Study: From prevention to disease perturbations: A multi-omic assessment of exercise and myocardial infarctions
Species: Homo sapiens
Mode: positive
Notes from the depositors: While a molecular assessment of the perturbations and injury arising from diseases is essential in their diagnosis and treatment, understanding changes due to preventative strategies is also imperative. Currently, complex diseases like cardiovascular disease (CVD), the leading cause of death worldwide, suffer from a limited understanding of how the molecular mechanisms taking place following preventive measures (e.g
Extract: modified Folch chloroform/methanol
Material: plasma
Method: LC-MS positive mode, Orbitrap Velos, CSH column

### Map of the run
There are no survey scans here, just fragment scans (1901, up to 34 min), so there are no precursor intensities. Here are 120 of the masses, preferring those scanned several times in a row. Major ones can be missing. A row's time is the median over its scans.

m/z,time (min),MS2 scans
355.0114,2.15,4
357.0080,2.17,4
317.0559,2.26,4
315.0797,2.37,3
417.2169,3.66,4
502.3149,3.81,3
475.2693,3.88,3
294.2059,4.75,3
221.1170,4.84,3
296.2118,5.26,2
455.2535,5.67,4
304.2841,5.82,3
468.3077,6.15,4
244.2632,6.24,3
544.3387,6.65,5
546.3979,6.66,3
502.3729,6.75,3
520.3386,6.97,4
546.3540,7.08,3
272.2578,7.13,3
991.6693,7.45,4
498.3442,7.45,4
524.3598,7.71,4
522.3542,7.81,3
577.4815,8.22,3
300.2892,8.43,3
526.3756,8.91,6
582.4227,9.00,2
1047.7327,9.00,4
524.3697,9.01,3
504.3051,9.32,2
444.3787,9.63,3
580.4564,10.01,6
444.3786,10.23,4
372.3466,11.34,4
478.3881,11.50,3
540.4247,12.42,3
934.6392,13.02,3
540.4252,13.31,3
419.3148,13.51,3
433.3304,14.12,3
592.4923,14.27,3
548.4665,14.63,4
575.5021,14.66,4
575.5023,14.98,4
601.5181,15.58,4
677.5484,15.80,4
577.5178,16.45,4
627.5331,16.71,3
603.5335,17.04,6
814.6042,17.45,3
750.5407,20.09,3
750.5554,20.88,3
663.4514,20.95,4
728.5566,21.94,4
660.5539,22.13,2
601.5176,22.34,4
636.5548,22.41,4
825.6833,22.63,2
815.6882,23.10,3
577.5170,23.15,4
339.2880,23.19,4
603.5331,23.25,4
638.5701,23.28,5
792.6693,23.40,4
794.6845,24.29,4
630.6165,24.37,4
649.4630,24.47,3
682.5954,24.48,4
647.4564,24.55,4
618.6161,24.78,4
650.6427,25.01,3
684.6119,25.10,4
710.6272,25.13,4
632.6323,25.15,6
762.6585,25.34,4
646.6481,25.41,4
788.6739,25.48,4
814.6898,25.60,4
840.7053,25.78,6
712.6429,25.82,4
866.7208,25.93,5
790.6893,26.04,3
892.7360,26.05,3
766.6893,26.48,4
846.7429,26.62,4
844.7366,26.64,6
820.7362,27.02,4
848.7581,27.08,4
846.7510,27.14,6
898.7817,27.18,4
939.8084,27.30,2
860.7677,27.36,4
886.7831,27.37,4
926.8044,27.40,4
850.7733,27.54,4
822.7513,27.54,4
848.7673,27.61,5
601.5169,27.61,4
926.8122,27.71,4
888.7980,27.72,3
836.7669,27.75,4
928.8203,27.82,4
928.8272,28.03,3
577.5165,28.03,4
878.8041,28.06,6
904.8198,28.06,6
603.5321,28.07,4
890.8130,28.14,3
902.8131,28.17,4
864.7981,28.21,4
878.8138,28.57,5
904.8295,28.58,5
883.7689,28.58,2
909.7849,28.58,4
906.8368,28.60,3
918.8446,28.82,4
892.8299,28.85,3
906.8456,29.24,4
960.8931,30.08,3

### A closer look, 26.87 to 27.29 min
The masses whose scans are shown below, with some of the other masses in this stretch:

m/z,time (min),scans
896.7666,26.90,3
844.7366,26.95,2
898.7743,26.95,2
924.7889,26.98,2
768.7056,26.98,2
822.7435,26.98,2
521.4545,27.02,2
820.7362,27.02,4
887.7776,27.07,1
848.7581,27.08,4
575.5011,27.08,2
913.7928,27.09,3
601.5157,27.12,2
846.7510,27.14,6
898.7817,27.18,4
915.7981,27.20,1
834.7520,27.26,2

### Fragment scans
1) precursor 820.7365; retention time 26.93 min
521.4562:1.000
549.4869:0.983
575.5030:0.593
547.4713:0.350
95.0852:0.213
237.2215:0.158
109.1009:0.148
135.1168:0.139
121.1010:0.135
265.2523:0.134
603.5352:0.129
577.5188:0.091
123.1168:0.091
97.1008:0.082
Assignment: Level 3: TG 48:2 | C51H94O6 | [M+NH4]+. Only the total of carbons and double bonds is known.
Peak assignments:
  95.0852 C7H11+
  97.1008 C7H13+
  109.1009 C8H13+
  121.1010 C9H13+
  123.1168 C9H15+
  135.1168 C10H15+
  237.2215 C16H29O+
  265.2523 C18H33O+
  521.4562 C33H61O4+
  547.4713 C35H63O4+
  549.4869 C35H65O4+
  575.5030 C37H67O4+
  577.5188 C37H69O4+
  603.5352 C39H71O4+

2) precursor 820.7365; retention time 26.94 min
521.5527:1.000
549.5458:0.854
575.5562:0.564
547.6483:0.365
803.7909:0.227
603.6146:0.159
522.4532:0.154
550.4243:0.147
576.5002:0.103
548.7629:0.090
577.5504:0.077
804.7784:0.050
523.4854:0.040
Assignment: The ion is C51H98NO6+. Confidence 0.91. Class: Glycerolipids. A better scan would help confirm this.
Peak assignments:
  522.4532 C32H60NO4+
  550.4243 C33H58O6+•
  576.5002 C36H66NO4+

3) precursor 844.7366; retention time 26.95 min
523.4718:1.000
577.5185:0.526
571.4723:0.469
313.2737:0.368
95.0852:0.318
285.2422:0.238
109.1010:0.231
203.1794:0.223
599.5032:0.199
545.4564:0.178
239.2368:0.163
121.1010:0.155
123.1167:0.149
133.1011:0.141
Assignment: Lipid: TG 50:4 (C53H94O6, [M+NH4]+). Sum composition; the individual chains are not resolved.
Peak assignments:
  95.0852 C7H11+
  109.1010 C8H13+
  121.1010 C9H13+
  123.1167 C9H15+
  133.1011 C10H13+
  203.1794 C15H23+
  239.2368 C16H31O+
  285.2422 C17H33O3+
  313.2737 C19H37O3+
  523.4718 C33H63O4+
  545.4564 C35H61O4+
  571.4723 C37H63O4+
  577.5185 C37H69O4+
  599.5032 C39H67O4+

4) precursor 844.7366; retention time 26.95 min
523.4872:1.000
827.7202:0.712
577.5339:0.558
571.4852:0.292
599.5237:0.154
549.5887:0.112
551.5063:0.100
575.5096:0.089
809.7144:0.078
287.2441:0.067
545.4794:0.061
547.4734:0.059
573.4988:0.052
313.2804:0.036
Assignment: The ion is C53H98NO6+. A better scan would help confirm this.

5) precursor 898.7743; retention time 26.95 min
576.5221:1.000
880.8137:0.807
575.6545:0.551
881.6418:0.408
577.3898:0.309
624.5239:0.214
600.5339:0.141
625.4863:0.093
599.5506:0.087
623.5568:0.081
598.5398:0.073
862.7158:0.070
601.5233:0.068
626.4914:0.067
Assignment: Ion formula probably C57H102NO6+. What was isolated is the M+2 isotope of that ion.

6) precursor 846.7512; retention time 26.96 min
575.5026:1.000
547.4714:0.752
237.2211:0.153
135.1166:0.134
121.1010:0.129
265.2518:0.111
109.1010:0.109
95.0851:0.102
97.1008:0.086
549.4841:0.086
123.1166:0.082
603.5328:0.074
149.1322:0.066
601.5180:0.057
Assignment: Lipid: TG 50:3 (C53H96O6, [M+NH4]+). Sum composition; the individual chains are not resolved.
Peak assignments:
  95.0851 C7H11+
  97.1008 C7H13+
  109.1010 C8H13+
  121.1010 C9H13+
  123.1166 C9H15+
  135.1166 C10H15+
  149.1322 C11H17+
  237.2211 C16H29O+
  265.2518 C18H33O+
  547.4714 C35H63O4+
  575.5026 C37H67O4+
  601.5180 C39H69O4+
  603.5328 C39H71O4+

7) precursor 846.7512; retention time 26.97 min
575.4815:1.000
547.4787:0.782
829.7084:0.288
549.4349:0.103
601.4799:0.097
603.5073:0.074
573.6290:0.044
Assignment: Ion formula probably C53H100NO6+.

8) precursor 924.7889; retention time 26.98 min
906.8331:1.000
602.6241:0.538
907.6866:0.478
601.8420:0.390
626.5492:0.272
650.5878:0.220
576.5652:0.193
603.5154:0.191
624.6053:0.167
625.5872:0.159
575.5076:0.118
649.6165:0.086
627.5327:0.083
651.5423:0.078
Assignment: Ion formula probably C59H104NO6+. What was isolated is the M+2 isotope of that ion.

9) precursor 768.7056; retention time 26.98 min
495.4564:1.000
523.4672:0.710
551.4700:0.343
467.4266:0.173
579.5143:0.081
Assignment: Ion formula probably C47H94NO6+. Some main peaks are unassigned, so the spectrum may be mixed.

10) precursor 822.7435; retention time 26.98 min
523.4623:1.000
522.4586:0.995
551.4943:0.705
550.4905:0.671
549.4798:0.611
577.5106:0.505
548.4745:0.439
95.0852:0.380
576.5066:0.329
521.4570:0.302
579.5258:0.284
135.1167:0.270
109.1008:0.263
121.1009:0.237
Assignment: The ion is C51H98NO6+. What was isolated is the M+2 isotope of that ion.

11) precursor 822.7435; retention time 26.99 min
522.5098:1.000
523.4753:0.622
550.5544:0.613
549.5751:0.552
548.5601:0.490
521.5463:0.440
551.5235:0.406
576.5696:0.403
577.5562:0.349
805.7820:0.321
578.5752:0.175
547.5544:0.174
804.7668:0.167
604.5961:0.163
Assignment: Ion formula probably C51H98NO6+. What was isolated is the M+2 isotope of that ion.

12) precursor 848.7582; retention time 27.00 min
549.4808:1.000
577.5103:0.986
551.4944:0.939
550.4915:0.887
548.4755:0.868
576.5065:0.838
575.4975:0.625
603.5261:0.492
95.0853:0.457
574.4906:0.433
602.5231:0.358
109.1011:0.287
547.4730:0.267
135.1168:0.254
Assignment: The ion is C53H100NO6+. What was isolated is the M+2 isotope of that ion.

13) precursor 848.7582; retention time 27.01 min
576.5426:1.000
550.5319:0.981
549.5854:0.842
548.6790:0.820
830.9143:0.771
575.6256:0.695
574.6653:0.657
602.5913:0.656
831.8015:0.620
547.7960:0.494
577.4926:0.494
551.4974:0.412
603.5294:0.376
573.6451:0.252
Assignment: Ion formula probably C53H100NO6+. What was isolated is the M+2 isotope of that ion.

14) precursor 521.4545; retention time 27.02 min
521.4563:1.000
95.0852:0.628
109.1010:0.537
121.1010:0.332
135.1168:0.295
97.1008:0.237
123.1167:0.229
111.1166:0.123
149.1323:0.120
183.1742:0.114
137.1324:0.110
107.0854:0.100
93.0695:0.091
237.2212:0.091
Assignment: The ion is C33H61O4+. Confidence 1.00. Class: Glycerolipids.
Peak assignments:
  93.0695 C7H9+
  95.0852 C7H11+
  97.1008 C7H13+
  107.0854 C8H11+
  109.1010 C8H13+
  111.1166 C8H15+
  121.1010 C9H13+
  123.1167 C9H15+
  135.1168 C10H15+
  137.1324 C10H17+
  149.1323 C11H17+
  183.1742 C12H23O+
  237.2212 C16H29O+
  521.4563 C33H61O4+ precursor

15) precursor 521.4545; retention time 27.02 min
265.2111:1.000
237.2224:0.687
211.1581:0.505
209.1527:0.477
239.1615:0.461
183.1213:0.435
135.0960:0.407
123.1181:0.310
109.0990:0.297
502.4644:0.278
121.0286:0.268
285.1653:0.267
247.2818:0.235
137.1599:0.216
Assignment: The ion is C33H61O4+. A better scan would help confirm this.

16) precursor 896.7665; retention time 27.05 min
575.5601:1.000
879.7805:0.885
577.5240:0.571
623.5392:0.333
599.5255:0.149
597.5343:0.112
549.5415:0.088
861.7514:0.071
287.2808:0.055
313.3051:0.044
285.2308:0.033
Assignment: Ion formula probably C57H102NO6+.

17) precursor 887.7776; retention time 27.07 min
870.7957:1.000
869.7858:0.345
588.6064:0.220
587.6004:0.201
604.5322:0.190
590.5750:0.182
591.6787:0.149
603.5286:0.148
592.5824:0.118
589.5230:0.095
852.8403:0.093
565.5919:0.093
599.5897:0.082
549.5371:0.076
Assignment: The ion is C55H103N2O6+. Another ion of the same compound would help confirm this.

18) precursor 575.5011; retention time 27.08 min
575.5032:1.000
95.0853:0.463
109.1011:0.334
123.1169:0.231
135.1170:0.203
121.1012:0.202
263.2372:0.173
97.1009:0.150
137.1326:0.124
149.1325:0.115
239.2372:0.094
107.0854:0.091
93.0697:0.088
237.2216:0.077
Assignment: The ion is C37H67O4+. Confidence 0.99. Class: Glycerolipids.
Peak assignments:
  93.0697 C7H9+
  95.0853 C7H11+
  97.1009 C7H13+
  107.0854 C8H11+
  109.1011 C8H13+
  121.1012 C9H13+
  123.1169 C9H15+
  135.1170 C10H15+
  137.1326 C10H17+
  149.1325 C11H17+
  237.2216 C16H29O+
  239.2372 C16H31O+
  263.2372 C18H31O+
  575.5032 C37H67O4+ precursor

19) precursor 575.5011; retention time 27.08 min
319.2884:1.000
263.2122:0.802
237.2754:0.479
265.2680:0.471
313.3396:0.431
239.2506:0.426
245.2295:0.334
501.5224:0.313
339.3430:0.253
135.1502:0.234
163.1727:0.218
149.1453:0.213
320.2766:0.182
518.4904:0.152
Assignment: The ion is C37H67O4+. A better scan would help confirm this. Some main peaks are unassigned, so the spectrum may be mixed.

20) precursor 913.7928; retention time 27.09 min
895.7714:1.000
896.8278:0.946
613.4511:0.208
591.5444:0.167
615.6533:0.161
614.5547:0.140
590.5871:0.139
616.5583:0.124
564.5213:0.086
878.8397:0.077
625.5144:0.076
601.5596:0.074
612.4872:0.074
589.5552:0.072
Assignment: The ion is C57H105N2O6+. Another ion of the same compound would help confirm this.

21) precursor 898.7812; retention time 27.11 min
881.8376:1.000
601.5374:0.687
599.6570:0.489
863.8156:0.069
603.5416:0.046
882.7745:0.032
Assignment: The ion is C57H104NO6+. A better scan would help confirm this.

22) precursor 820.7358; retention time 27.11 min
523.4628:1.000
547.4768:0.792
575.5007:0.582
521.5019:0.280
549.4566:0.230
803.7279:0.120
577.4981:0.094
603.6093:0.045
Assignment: The ion is C51H98NO6+.

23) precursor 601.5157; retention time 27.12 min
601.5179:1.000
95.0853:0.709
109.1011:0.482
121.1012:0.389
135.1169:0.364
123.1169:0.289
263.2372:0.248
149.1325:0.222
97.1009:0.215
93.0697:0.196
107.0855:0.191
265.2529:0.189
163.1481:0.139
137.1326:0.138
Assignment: C39H69O4+; most likely C39H70O5 as [M+H-H2O]+. No structure assigned. Confidence 0.84.
Peak assignments:
  93.0697 C7H9+
  95.0853 C7H11+
  97.1009 C7H13+
  107.0855 C8H11+
  109.1011 C8H13+
  121.1012 C9H13+
  123.1169 C9H15+
  135.1169 C10H15+
  137.1326 C10H17+
  149.1325 C11H17+
  163.1481 C12H19+
  263.2372 C18H31O+
  265.2529 C18H33O+
  601.5179 C39H69O4+ precursor

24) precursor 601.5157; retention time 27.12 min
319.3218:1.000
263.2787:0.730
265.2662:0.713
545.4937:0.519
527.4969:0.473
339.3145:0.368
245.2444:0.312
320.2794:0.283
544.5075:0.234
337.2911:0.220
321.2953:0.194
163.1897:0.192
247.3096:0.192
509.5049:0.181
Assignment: Ion formula probably C39H69O4+. A better scan would help confirm this. Some main peaks are unassigned, so the spectrum may be mixed.

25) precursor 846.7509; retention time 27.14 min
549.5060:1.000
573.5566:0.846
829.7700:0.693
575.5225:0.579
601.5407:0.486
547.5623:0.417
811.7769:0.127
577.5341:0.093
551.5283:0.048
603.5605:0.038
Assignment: The ion is C53H100NO6+. A better scan would help confirm this.

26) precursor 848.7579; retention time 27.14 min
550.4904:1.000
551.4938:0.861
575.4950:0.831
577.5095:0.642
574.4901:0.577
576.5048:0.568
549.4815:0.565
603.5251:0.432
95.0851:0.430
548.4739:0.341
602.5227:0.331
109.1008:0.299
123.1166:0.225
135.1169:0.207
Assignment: The ion is C53H100NO6+. What was isolated is the M+2 isotope of that ion.

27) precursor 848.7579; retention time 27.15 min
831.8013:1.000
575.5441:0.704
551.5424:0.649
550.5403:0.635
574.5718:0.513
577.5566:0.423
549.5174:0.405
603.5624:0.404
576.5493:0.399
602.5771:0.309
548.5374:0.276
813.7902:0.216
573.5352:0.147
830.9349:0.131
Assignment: Ion formula probably C53H100NO6+. What was isolated is the M+2 isotope of that ion.

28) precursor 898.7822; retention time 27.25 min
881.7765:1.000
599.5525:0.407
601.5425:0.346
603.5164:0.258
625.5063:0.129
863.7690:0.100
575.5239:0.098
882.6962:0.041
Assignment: Ion formula probably C57H104NO6+.

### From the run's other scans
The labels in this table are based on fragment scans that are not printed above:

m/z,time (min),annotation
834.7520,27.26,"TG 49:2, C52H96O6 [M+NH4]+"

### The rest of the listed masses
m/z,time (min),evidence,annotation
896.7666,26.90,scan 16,tentatively C57H102NO6+
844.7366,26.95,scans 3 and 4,"TG 50:4, C53H94O6 [M+NH4]+"
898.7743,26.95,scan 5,perhaps an isotope peak of C57H102NO6+
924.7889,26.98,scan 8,perhaps an isotope peak of C59H104NO6+
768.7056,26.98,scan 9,tentatively C47H94NO6+ (the spectrum may be mixed)
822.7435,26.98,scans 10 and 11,perhaps an isotope peak of C51H98NO6+
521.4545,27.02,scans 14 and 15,C33H61O4+
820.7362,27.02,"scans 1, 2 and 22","TG 48:2, C51H94O6 [M+NH4]+"
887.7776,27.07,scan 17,probably C55H103N2O6+
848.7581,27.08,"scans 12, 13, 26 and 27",perhaps an isotope peak of C53H100NO6+
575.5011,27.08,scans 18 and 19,C37H67O4+
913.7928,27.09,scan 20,probably C57H105N2O6+
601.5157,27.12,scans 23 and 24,probably C39H70O5 [M+H-H2O]+
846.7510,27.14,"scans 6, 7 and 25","TG 50:3, C53H96O6 [M+NH4]+"
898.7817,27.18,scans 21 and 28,probably C57H104NO6+
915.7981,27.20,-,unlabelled